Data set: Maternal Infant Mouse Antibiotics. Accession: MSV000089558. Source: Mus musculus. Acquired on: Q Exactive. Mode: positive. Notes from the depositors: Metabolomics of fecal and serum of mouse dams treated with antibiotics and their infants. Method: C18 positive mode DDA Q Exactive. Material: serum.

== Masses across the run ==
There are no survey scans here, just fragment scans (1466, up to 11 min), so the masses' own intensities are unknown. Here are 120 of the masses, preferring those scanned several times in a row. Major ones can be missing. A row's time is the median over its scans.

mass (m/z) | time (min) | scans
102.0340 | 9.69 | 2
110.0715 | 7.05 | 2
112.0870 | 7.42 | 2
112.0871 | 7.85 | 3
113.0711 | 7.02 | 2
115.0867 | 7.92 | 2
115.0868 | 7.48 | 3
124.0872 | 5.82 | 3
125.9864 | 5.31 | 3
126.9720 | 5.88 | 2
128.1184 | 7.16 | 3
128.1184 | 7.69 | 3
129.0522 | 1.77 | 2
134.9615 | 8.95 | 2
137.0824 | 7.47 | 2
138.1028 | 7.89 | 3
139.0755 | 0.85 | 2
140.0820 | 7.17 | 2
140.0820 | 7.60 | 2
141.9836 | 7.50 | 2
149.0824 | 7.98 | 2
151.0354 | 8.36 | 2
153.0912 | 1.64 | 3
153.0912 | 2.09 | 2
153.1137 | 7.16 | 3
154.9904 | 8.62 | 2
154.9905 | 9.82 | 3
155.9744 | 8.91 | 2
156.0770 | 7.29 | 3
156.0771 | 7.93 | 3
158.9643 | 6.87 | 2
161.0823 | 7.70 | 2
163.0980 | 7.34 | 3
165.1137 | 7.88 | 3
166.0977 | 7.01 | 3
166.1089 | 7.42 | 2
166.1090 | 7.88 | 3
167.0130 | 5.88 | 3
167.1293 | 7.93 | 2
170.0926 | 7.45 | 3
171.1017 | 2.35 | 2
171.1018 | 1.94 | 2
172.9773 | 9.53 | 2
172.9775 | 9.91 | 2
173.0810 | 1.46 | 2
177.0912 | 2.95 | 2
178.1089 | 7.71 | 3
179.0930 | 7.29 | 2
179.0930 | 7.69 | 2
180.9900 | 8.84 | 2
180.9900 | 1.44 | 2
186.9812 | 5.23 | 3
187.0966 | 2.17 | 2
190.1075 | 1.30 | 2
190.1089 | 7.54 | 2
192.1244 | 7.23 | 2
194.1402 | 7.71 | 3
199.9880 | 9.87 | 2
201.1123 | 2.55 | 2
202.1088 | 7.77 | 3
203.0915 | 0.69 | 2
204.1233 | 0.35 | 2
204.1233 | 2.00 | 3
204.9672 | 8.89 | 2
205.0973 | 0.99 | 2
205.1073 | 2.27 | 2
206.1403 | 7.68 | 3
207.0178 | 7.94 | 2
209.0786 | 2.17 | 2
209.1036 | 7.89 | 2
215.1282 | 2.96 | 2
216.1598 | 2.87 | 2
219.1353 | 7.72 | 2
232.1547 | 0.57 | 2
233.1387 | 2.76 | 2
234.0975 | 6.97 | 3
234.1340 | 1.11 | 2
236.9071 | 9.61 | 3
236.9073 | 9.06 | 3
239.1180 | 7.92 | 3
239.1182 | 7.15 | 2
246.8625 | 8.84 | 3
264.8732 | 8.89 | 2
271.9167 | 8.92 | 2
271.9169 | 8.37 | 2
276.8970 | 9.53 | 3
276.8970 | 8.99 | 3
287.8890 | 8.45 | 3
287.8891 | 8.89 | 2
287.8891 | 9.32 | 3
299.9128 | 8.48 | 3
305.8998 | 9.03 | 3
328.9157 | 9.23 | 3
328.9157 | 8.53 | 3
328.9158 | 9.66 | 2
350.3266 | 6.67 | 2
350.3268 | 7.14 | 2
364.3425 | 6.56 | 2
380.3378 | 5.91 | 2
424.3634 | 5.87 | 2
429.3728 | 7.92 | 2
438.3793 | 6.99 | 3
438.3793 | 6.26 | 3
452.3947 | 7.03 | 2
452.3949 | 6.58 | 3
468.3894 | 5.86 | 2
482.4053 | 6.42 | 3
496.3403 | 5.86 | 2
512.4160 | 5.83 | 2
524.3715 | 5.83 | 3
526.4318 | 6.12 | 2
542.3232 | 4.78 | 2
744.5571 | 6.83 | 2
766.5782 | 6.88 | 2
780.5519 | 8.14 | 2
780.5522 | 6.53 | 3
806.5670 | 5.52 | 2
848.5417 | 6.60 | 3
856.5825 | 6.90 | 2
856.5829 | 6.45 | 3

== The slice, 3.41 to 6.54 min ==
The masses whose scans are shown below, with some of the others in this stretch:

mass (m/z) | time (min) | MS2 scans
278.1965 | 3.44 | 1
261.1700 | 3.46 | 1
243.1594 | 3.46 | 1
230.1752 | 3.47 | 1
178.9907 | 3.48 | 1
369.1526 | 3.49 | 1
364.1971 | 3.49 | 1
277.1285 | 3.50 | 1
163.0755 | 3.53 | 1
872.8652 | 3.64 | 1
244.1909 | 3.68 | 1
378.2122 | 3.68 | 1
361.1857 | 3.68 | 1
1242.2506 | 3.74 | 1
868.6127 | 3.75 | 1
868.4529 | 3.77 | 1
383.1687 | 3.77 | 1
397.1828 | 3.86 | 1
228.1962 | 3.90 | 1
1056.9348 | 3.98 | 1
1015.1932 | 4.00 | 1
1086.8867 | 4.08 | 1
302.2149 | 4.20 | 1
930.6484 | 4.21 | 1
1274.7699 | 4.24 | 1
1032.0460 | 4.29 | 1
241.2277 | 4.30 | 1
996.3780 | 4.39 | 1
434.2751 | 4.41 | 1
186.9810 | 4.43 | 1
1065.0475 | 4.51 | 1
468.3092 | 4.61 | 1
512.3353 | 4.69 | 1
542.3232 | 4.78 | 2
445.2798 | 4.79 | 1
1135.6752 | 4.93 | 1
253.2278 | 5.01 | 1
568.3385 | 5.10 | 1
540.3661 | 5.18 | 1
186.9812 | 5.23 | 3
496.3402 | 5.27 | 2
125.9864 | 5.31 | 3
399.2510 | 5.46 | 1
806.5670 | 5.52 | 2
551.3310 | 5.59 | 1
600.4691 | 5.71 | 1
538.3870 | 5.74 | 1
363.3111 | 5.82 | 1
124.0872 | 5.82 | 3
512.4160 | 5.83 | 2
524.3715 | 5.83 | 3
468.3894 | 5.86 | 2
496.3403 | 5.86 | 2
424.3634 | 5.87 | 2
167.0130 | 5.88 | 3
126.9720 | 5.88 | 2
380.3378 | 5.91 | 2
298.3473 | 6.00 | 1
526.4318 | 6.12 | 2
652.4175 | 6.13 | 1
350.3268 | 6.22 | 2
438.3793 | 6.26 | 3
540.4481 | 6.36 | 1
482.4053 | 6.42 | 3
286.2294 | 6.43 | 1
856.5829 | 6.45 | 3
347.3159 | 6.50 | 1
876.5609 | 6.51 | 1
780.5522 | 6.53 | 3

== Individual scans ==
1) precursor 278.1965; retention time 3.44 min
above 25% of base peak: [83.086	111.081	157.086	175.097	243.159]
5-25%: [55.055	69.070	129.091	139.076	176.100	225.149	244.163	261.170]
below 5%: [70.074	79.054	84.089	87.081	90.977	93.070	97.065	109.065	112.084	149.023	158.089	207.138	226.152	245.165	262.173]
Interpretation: Ion C13H28NO5+, likely [M+NH4]+ of C13H24O5; structure open. (p = 1.00). Likely class: Hydroxy acids and derivatives.
Fragment ions: 55.055: C4H7+; 69.070: C5H9+; 83.086: C6H11+ loss of C7H17NO5; 111.081: C7H11O+; 129.091: C7H13O2+ loss of C6H15NO3; 139.076: C8H11O2+; 175.097: C8H15O4+ loss of C5H13NO; 207.138: C13H19O2+; 225.149: C13H21O3+ loss of 2 H2O + NH3; 243.159: C13H23O4+ loss of H2O + NH3; 261.170: C13H25O5+ loss of NH3
Structure candidates for C13H24O5 [M+NH4]+, most likely first: CC(C)(CO)COC(=O)CCCCCCC(=O)O (in silico) (0.17); 8-(5-hydroxypentoxy)-8-oxooctanoic acid, O=C(O)CCCCCCC(=O)OCCCCCO (0.08); not listed (0.75)

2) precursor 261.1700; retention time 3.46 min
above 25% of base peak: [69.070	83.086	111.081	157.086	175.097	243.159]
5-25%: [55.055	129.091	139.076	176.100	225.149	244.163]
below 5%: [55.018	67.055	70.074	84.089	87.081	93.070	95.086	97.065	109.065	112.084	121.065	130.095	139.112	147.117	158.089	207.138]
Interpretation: Comes out with scan 1, and the two masses fit one molecule, C13H24O5, as [M+NH4]+ there and [M+H]+ here. The ion is then C13H25O5+.
Fragment ions: 55.055: C4H7+; 69.070: C5H9+ loss of C8H16O5; 83.086: C6H11+ loss of C7H14O5; 111.081: C7H11O+ loss of C6H14O4; 129.091: C7H13O2+ loss of C6H12O3; 139.076: C8H11O2+; 157.086: C8H13O3+ loss of C5H12O2; 175.097: C8H15O4+ loss of C5H10O; 207.138: C13H19O2+ loss of 3 H2O; 225.149: C13H21O3+ loss of 2 H2O; 243.159: C13H23O4+ loss of H2O
Structure candidates for C13H24O5 [M+H]+, most likely first: CC(C)(CO)COC(=O)CCCCCCC(=O)O (in silico) (0.12); 8-(5-hydroxypentoxy)-8-oxooctanoic acid, O=C(O)CCCCCCC(=O)OCCCCCO (0.06); not listed (0.82)

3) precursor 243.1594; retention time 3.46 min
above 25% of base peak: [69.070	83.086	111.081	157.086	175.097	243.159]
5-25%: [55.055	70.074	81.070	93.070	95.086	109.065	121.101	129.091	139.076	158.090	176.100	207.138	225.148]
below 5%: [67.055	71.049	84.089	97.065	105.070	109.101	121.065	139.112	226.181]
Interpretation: Elutes with scan 1, and the two masses fit one molecule, C13H24O5, as [M+NH4]+ there and [M+H-H2O]+ here. The ion is then C13H23O4+.
Fragment ions: 55.055: C4H7+ loss of C9H16O4; 69.070: C5H9+ loss of C8H14O4; 81.070: C6H9+ loss of C7H14O4; 83.086: C6H11+ loss of C7H12O4; 93.070: C7H9+ loss of C6H14O4; 95.086: C7H11+ loss of C6H12O4; 109.065: C7H9O+ loss of C6H14O3; 111.081: C7H11O+ loss of C6H12O3; 121.101: C9H13+ loss of C4H10O4; 129.091: C7H13O2+ loss of C6H10O2; 139.076: C8H11O2+ loss of C5H12O2; 157.086: C8H13O3+ loss of C5H10O; 175.097: C8H15O4+ loss of C5H8; 207.138: C13H19O2+ loss of 2 H2O; 225.148: C13H21O3+ loss of H2O; 243.159: C13H23O4+ (precursor)

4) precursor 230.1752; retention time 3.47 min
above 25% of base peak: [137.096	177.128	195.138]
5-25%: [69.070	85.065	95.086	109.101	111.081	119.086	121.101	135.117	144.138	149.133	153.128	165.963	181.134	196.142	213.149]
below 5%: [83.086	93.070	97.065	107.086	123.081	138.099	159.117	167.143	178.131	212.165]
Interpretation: Ion C12H24NO3+, likely [M+NH4]+ of C12H20O3; structure open. (p = 0.96).
Fragment ions: 69.070: C5H9+ loss of C7H15NO3; 83.086: C6H11+ loss of C6H13NO3; 85.065: C5H9O+ loss of C7H15NO2; 93.070: C7H9+; 95.086: C7H11+ loss of C5H13NO3; 97.065: C6H9O+ loss of C6H15NO2; 107.086: C8H11+; 109.101: C8H13+ loss of C4H11NO3; 111.081: C7H11O+ loss of C5H13NO2; 119.086: C9H11+; 121.101: C9H13+; 123.081: C8H11O+; 135.117: C10H15+; 137.096: C9H13O+; 149.133: C11H17+; 153.128: C10H17O+ loss of C2H7NO2; 167.143: C11H19O+ loss of CH5NO2; 177.128: C12H17O+ loss of 2 H2O + NH3; 195.138: C12H19O2+ loss of H2O + NH3; 213.149: C12H21O3+ loss of NH3

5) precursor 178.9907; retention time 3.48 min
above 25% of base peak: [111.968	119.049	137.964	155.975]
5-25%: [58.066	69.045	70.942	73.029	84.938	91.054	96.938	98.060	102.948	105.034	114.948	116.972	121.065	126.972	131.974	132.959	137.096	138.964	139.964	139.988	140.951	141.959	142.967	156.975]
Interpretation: Reads as inorganic or metal-containing ion. (p = 0.80)

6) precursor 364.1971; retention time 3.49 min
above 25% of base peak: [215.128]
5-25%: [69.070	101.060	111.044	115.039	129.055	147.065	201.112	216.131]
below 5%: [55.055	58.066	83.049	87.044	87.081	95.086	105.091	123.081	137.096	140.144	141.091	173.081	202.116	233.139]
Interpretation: Ion C16H30NO8+, likely [M+NH4]+ of C16H26O8; structure open. (p = 1.00). Likely class: Carboxylic acids and derivatives.
Fragment ions: 69.070: C5H9+; 101.060: C5H9O2+; 111.044: C6H7O2+; 115.039: C5H7O3+; 129.055: C6H9O3+; 147.065: C6H11O4+; 201.112: C10H17O4+ loss of C6H13NO4; 215.128: C11H19O4+ loss of C5H11NO4

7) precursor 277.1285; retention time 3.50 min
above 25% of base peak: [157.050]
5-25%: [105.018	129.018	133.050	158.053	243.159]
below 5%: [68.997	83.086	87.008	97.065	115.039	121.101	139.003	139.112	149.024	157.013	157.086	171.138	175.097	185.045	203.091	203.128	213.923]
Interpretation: [M+H]+ of Triethyl citrate (C12H20O7); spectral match. CCOC(=O)CC(O)(CC(=O)OCC)C(=O)OCC. Belongs to Organic acids and derivatives > Carboxylic acids and derivatives.
Fragment ions: 68.997: C3HO2+; 87.008: C3H3O3+ loss of C9H18O4; 105.018: C3H5O4+ loss of C9H16O3; 115.039: C5H7O3+ loss of C7H14O4; 129.018: C5H5O4+ loss of C7H16O3; 133.050: C5H9O4+ loss of C7H12O3; 157.050: C7H9O4+ loss of C5H12O3; 203.091: C9H15O5+ loss of C3H6O2

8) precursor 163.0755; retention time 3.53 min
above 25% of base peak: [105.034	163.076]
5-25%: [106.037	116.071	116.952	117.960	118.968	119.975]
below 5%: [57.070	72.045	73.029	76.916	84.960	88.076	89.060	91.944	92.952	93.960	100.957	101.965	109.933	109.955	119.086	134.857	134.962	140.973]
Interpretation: Composition C10H11O2+; not identified further. May be an in-source fragment. (p = 0.97).
Fragment ions: 105.034: C7H5O+ loss of C3H6O; 163.076: C10H11O2+ (precursor)

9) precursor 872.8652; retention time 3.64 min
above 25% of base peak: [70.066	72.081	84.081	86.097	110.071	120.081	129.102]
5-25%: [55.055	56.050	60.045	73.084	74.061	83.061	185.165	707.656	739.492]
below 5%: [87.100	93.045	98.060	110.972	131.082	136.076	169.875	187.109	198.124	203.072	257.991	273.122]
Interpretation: Fragments with one fitting formula: 129.102 C6H13N2O+, 120.081 C8H10N+, 110.071 C5H8N3+, 86.097 C5H12N+, 84.081 C5H10N+, 83.061 C4H7N2+, 74.061 C3H8NO+, 72.081 C4H10N+, 70.066 C4H8N+, 60.045 C2H6NO+, 56.050 C3H6N+, 55.055 C4H7+. Possible markers: 120.081 (phenylalanine immonium), 110.071 (histidine immonium), 86.097 (leucine or isoleucine immonium).

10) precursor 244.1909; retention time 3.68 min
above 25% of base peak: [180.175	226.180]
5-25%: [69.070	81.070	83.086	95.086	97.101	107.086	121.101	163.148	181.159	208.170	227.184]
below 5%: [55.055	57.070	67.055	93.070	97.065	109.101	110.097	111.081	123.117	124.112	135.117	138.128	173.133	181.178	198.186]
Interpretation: Ion C13H26NO3+, likely [M+H]+ of C13H25NO3; structure open. (p = 0.98). Likely class: Fatty Acyls.
Fragment ions: 69.070: C5H9+ loss of C8H17NO3; 81.070: C6H9+ loss of C7H17NO3; 83.086: C6H11+ loss of C7H15NO3; 93.070: C7H9+; 95.086: C7H11+ loss of C6H15NO3; 97.101: C7H13+ loss of C6H13NO3; 107.086: C8H11+; 111.081: C7H11O+ loss of C6H15NO2; 121.101: C9H13+; 163.148: C12H19+; 180.175: C12H22N+ loss of CH2O2 + H2O; 181.159: C12H21O+ loss of CH5NO2; 208.170: C13H22NO+ loss of 2 H2O; 226.180: C13H24NO2+ loss of H2O
Structure candidates for C13H25NO3 [M+H]+, most likely first: 13-amino-13-oxotridecanoic acid, NC(=O)CCCCCCCCCCCC(=O)O (in silico) (0.21); not listed (0.79)

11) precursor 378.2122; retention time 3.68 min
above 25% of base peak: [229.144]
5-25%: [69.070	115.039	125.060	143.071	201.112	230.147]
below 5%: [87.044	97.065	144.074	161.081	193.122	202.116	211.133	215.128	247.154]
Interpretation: Ion C17H32NO8+, likely [M+NH4]+ of C17H28O8; structure open. (p = 0.93). Likely class: Carboxylic acids and derivatives.
Fragment ions: 69.070: C5H9+; 115.039: C5H7O3+; 125.060: C7H9O2+; 143.071: C7H11O3+; 161.081: C7H13O4+; 201.112: C10H17O4+ loss of C7H15NO4; 215.128: C11H19O4+ loss of C6H13NO4; 229.144: C12H21O4+ loss of C5H11NO4
Structure candidates for C17H28O8 [M+NH4]+, most likely first: CC(C)(COC(=O)CCCCCC(=O)O)COC(=O)CCCC(=O)O (in silico) (0.15); not listed (0.85)

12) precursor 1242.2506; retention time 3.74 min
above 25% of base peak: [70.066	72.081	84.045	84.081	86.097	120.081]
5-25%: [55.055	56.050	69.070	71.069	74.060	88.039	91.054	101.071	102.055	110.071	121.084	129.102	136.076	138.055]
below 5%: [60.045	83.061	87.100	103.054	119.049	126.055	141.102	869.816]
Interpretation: Fragments with one fitting formula: 138.055 C7H8NO2+, 136.076 C8H10NO+, 129.102 C6H13N2O+, 120.081 C8H10N+, 110.071 C5H8N3+, 102.055 C4H8NO2+, 101.071 C4H9N2O+, 91.054 C7H7+, 88.039 C3H6NO2+, 86.097 C5H12N+, 84.081 C5H10N+, 84.045 C4H6NO+, 74.060 C3H8NO+, 72.081 C4H10N+, 70.066 C4H8N+, 69.070 C5H9+, 56.050 C3H6N+, 55.055 C4H7+. Possible markers: 120.081 (phenylalanine immonium), 110.071 (histidine immonium), 86.097 (leucine or isoleucine immonium).

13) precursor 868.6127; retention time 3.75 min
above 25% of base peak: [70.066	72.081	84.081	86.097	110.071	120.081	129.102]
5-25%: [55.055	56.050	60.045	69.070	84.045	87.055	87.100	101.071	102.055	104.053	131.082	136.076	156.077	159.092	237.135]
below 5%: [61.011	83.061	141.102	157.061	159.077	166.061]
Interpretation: Fragments with one fitting formula: 159.092 C10H11N2+, 156.077 C6H10N3O2+, 136.076 C8H10NO+, 131.082 C5H11N2O2+, 129.102 C6H13N2O+, 120.081 C8H10N+, 110.071 C5H8N3+, 102.055 C4H8NO2+, 101.071 C4H9N2O+, 87.055 C3H7N2O+, 86.097 C5H12N+, 84.081 C5H10N+, 84.045 C4H6NO+, 72.081 C4H10N+, 70.066 C4H8N+, 69.070 C5H9+, 60.045 C2H6NO+, 56.050 C3H6N+, 55.055 C4H7+. Possible markers: 136.076 (tyrosine immonium), 120.081 (phenylalanine immonium), 110.071 (histidine immonium).

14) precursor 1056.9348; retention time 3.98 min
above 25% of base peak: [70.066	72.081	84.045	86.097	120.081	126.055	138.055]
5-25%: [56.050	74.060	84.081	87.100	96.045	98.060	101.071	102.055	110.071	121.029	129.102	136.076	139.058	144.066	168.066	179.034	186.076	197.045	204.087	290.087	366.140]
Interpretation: Fragments with one fitting formula: 168.066 C8H10NO3+, 144.066 C6H10NO3+, 138.055 C7H8NO2+, 136.076 C8H10NO+, 129.102 C6H13N2O+, 126.055 C6H8NO2+, 120.081 C8H10N+, 110.071 C5H8N3+, 102.055 C4H8NO2+, 101.071 C4H9N2O+, 98.060 C5H8NO+, 96.045 C5H6NO+, 86.097 C5H12N+, 84.081 C5H10N+, 84.045 C4H6NO+, 74.060 C3H8NO+, 72.081 C4H10N+, 70.066 C4H8N+, 56.050 C3H6N+. Possible markers: 120.081 (phenylalanine immonium), 86.097 (leucine or isoleucine immonium), 84.081 (lysine or pipecolate immonium).

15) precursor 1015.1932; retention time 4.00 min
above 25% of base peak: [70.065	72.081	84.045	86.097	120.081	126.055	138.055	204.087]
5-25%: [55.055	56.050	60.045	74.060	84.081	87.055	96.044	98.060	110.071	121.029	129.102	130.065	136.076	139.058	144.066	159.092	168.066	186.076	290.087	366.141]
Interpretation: Fragments with one fitting formula: 168.066 C8H10NO3+, 159.092 C10H11N2+, 144.066 C6H10NO3+, 138.055 C7H8NO2+, 136.076 C8H10NO+, 130.065 C9H8N+, 129.102 C6H13N2O+, 126.055 C6H8NO2+, 120.081 C8H10N+, 110.071 C5H8N3+, 98.060 C5H8NO+, 96.044 C5H6NO+, 87.055 C3H7N2O+, 86.097 C5H12N+, 84.081 C5H10N+, 84.045 C4H6NO+, 74.060 C3H8NO+, 72.081 C4H10N+, 70.065 C4H8N+, 60.045 C2H6NO+, 56.050 C3H6N+, 55.055 C4H7+. Possible markers: 120.081 (phenylalanine immonium), 110.071 (histidine immonium), 86.097 (leucine or isoleucine immonium).

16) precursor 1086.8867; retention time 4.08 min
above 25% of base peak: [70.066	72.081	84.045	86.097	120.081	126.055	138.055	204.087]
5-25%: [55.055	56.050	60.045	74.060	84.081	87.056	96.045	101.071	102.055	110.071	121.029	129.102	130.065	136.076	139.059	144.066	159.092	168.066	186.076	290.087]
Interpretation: Fragments with one fitting formula: 168.066 C8H10NO3+, 159.092 C10H11N2+, 144.066 C6H10NO3+, 138.055 C7H8NO2+, 136.076 C8H10NO+, 130.065 C9H8N+, 129.102 C6H13N2O+, 126.055 C6H8NO2+, 120.081 C8H10N+, 110.071 C5H8N3+, 102.055 C4H8NO2+, 101.071 C4H9N2O+, 96.045 C5H6NO+, 87.056 C3H7N2O+, 86.097 C5H12N+, 84.081 C5H10N+, 84.045 C4H6NO+, 74.060 C3H8NO+, 72.081 C4H10N+, 70.066 C4H8N+, 60.045 C2H6NO+, 56.050 C3H6N+, 55.055 C4H7+. Possible markers: 120.081 (phenylalanine immonium), 110.071 (histidine immonium), 86.097 (leucine or isoleucine immonium).

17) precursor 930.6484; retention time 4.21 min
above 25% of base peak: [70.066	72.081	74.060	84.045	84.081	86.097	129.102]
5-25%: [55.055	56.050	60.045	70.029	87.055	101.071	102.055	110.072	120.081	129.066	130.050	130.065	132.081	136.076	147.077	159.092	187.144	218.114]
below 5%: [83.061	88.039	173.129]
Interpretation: Fragments with one fitting formula: 159.092 C10H11N2+, 147.077 C5H11N2O3+, 136.076 C8H10NO+, 132.081 C9H10N+, 130.065 C9H8N+, 130.050 C5H8NO3+, 129.102 C6H13N2O+, 129.066 C5H9N2O2+, 120.081 C8H10N+, 110.072 C5H8N3+, 102.055 C4H8NO2+, 101.071 C4H9N2O+, 87.055 C3H7N2O+, 86.097 C5H12N+, 84.081 C5H10N+, 84.045 C4H6NO+, 74.060 C3H8NO+, 72.081 C4H10N+, 70.066 C4H8N+, 70.029 C3H4NO+, 60.045 C2H6NO+, 56.050 C3H6N+, 55.055 C4H7+. Possible markers: 159.092 (tryptophan immonium), 120.081 (phenylalanine immonium), 86.097 (leucine or isoleucine immonium).

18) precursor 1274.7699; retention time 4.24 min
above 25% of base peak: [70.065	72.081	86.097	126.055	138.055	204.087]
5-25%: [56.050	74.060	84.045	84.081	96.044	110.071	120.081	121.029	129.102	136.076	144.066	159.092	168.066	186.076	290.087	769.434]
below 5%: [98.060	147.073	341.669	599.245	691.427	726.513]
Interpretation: Fragments with one fitting formula: 168.066 C8H10NO3+, 159.092 C10H11N2+, 144.066 C6H10NO3+, 138.055 C7H8NO2+, 136.076 C8H10NO+, 129.102 C6H13N2O+, 126.055 C6H8NO2+, 120.081 C8H10N+, 110.071 C5H8N3+, 96.044 C5H6NO+, 86.097 C5H12N+, 84.081 C5H10N+, 84.045 C4H6NO+, 74.060 C3H8NO+, 72.081 C4H10N+, 70.065 C4H8N+, 56.050 C3H6N+. Possible markers: 86.097 (leucine or isoleucine immonium), 84.045 (glutamate or glutamine fragment), 70.065 (proline immonium).

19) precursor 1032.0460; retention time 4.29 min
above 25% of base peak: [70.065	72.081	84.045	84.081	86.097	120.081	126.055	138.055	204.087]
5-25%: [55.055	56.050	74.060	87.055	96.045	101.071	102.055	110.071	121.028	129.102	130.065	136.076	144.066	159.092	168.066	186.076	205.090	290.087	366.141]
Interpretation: Fragments with one fitting formula: 168.066 C8H10NO3+, 159.092 C10H11N2+, 144.066 C6H10NO3+, 138.055 C7H8NO2+, 136.076 C8H10NO+, 130.065 C9H8N+, 129.102 C6H13N2O+, 126.055 C6H8NO2+, 120.081 C8H10N+, 110.071 C5H8N3+, 102.055 C4H8NO2+, 101.071 C4H9N2O+, 96.045 C5H6NO+, 87.055 C3H7N2O+, 86.097 C5H12N+, 84.081 C5H10N+, 84.045 C4H6NO+, 74.060 C3H8NO+, 72.081 C4H10N+, 70.065 C4H8N+, 56.050 C3H6N+, 55.055 C4H7+. Possible markers: 159.092 (tryptophan immonium), 120.081 (phenylalanine immonium), 86.097 (leucine or isoleucine immonium).

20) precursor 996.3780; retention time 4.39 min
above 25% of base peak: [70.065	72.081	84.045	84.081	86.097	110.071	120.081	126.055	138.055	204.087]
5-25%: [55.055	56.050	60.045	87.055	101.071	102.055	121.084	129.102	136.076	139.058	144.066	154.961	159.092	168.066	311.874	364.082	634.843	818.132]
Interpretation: Fragments with one fitting formula: 168.066 C8H10NO3+, 159.092 C10H11N2+, 144.066 C6H10NO3+, 138.055 C7H8NO2+, 136.076 C8H10NO+, 129.102 C6H13N2O+, 126.055 C6H8NO2+, 120.081 C8H10N+, 110.071 C5H8N3+, 102.055 C4H8NO2+, 101.071 C4H9N2O+, 87.055 C3H7N2O+, 86.097 C5H12N+, 84.081 C5H10N+, 84.045 C4H6NO+, 72.081 C4H10N+, 70.065 C4H8N+, 60.045 C2H6NO+, 56.050 C3H6N+, 55.055 C4H7+. Possible markers: 159.092 (tryptophan immonium), 136.076 (tyrosine immonium), 120.081 (phenylalanine immonium).

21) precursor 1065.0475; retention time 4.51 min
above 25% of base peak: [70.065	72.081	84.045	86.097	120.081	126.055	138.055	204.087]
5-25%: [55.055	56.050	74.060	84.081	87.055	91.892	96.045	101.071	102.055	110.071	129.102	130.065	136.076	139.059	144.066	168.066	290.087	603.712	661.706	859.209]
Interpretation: Fragments with one fitting formula: 168.066 C8H10NO3+, 144.066 C6H10NO3+, 138.055 C7H8NO2+, 136.076 C8H10NO+, 130.065 C9H8N+, 129.102 C6H13N2O+, 126.055 C6H8NO2+, 120.081 C8H10N+, 110.071 C5H8N3+, 102.055 C4H8NO2+, 101.071 C4H9N2O+, 96.045 C5H6NO+, 87.055 C3H7N2O+, 86.097 C5H12N+, 84.081 C5H10N+, 84.045 C4H6NO+, 74.060 C3H8NO+, 72.081 C4H10N+, 70.065 C4H8N+, 56.050 C3H6N+, 55.055 C4H7+. Possible markers: 120.081 (phenylalanine immonium), 86.097 (leucine or isoleucine immonium), 84.081 (lysine or pipecolate immonium).

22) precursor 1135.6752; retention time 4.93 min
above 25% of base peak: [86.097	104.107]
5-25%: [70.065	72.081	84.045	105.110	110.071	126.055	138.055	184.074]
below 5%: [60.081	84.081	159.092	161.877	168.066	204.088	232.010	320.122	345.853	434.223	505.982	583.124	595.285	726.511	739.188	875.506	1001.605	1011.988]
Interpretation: Tentatively the lipid LPC 22:6 (C30H50NO7P, [2M+H]+). Another ion of the same compound would help confirm this. (p = 0.53).
Fragment ions: 70.065: C4H8N+; 72.081: C4H10N+; 84.045: C4H6NO+; 86.097: C5H12N+; 104.107: C5H14NO+; 126.055: C6H8NO2+; 138.055: C7H8NO2+; 184.074: C5H15NO4P+; 726.511: C47H68NO5+

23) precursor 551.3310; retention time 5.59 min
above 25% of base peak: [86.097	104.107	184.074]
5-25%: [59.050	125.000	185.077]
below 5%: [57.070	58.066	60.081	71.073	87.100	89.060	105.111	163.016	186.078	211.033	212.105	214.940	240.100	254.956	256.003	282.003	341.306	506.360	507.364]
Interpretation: Tentative formulas, best first: C27H48N2NaO8+, score 0.25. Fragments with one fitting formula: 104.107 C5H14NO+, 86.097 C5H12N+, 59.050 C3H7O+. Possible markers: 104.107 (choline).

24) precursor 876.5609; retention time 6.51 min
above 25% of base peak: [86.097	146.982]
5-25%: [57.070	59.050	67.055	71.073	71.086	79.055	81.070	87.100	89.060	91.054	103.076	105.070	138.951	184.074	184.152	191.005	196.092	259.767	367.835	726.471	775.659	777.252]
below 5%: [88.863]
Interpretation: Fragments with one fitting formula: 105.070 C8H9+, 103.076 C5H11O2+, 91.054 C7H7+, 89.060 C4H9O2+, 86.097 C5H12N+, 81.070 C6H9+, 79.055 C6H7+, 71.086 C5H11+, 67.055 C5H7+, 59.050 C3H7O+, 57.070 C4H9+. Possible markers: 89.060 (polyethylene glycol unit).

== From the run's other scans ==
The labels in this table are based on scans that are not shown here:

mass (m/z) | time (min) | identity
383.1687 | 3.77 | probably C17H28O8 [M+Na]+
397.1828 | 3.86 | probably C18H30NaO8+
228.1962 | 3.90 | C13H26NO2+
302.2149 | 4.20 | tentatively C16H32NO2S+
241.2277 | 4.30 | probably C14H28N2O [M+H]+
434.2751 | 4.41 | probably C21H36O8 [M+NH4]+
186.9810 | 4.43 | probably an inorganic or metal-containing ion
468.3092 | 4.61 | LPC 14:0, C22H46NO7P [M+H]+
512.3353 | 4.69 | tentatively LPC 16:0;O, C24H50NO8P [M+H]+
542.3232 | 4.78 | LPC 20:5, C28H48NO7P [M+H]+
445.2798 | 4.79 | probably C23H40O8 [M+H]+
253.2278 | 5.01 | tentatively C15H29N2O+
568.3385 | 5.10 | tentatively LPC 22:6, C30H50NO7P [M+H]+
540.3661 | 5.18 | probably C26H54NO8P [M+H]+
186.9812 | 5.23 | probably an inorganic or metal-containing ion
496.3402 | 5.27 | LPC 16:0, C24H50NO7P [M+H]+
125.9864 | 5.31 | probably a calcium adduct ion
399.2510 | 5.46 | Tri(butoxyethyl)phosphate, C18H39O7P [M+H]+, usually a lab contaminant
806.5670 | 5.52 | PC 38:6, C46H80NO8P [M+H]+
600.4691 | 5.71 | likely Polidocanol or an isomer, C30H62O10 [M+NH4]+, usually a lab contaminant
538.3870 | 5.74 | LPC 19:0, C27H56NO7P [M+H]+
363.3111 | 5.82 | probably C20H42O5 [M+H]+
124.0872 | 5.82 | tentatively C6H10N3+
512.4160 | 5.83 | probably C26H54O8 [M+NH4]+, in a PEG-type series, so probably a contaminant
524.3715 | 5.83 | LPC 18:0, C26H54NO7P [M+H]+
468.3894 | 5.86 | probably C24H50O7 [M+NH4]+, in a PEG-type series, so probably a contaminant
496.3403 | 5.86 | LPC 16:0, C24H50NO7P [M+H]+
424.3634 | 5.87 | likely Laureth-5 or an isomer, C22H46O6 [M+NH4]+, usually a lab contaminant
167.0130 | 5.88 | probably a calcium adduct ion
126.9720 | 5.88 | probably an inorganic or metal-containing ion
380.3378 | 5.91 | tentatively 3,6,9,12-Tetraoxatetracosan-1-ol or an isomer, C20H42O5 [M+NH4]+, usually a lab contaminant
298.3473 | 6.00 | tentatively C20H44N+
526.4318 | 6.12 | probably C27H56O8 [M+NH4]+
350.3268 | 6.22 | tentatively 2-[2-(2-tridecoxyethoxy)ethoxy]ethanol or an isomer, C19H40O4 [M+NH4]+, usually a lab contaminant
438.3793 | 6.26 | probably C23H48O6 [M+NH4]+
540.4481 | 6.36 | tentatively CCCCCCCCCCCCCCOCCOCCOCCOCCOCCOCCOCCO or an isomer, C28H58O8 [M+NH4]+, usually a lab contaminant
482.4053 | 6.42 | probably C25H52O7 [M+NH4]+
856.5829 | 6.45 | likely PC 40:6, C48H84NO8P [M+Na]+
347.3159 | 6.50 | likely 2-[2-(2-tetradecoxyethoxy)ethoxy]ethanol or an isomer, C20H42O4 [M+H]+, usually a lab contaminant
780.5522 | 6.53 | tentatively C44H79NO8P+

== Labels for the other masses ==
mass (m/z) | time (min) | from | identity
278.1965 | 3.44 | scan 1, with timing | probably [M+NH4]+ of the molecule that gives 261.1700 (C13H24O5)
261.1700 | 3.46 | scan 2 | probably C13H24O5 [M+H]+
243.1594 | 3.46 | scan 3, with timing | probably [M+H-H2O]+ of the molecule that gives 261.1700 (C13H24O5)
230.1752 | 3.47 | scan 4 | probably C12H20O3 [M+NH4]+
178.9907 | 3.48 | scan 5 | probably an inorganic or metal-containing ion
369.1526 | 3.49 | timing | probably [M+Na]+ of the molecule that gives 364.1971 (C16H26O8)
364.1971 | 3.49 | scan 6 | probably C16H26O8 [M+NH4]+
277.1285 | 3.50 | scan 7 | putatively Triethyl citrate, C12H20O7 [M+H]+, usually a lab contaminant
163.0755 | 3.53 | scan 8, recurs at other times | C10H11O2+ (perhaps background, or a peak's tail)
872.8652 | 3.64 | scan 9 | unlabelled
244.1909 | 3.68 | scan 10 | probably C13H25NO3 [M+H]+
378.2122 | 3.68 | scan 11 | probably C17H28O8 [M+NH4]+
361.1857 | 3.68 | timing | probably [M+H]+ of the molecule that gives 378.2122 (C17H28O8)
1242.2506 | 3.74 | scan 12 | unlabelled
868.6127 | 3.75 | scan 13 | unlabelled
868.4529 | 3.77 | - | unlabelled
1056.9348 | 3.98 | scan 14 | unlabelled
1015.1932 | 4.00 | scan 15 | unlabelled
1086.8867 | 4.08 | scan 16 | unlabelled
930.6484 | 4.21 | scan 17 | unlabelled
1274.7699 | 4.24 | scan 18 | unlabelled
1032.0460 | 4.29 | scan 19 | unlabelled
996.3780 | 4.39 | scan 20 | unlabelled
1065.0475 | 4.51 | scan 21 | unlabelled
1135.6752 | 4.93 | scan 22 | tentatively LPC 22:6, C30H50NO7P [2M+H]+
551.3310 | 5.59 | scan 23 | unlabelled
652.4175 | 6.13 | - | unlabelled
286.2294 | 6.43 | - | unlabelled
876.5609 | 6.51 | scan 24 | unlabelled

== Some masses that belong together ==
- At 3.46 min, 3 masses probably come from one molecule, C13H24O5: 261.1700 [M+H]+, 278.1965 [M+NH4]+ and 243.1594 [M+H-H2O]+.
- At 3.49 min, 2 masses probably come from one molecule, C16H26O8: 364.1971 [M+NH4]+ and 369.1526 [M+Na]+.
- At 3.68 min, 2 masses probably come from one molecule, C17H28O8: 378.2122 [M+NH4]+ and 361.1857 [M+H]+.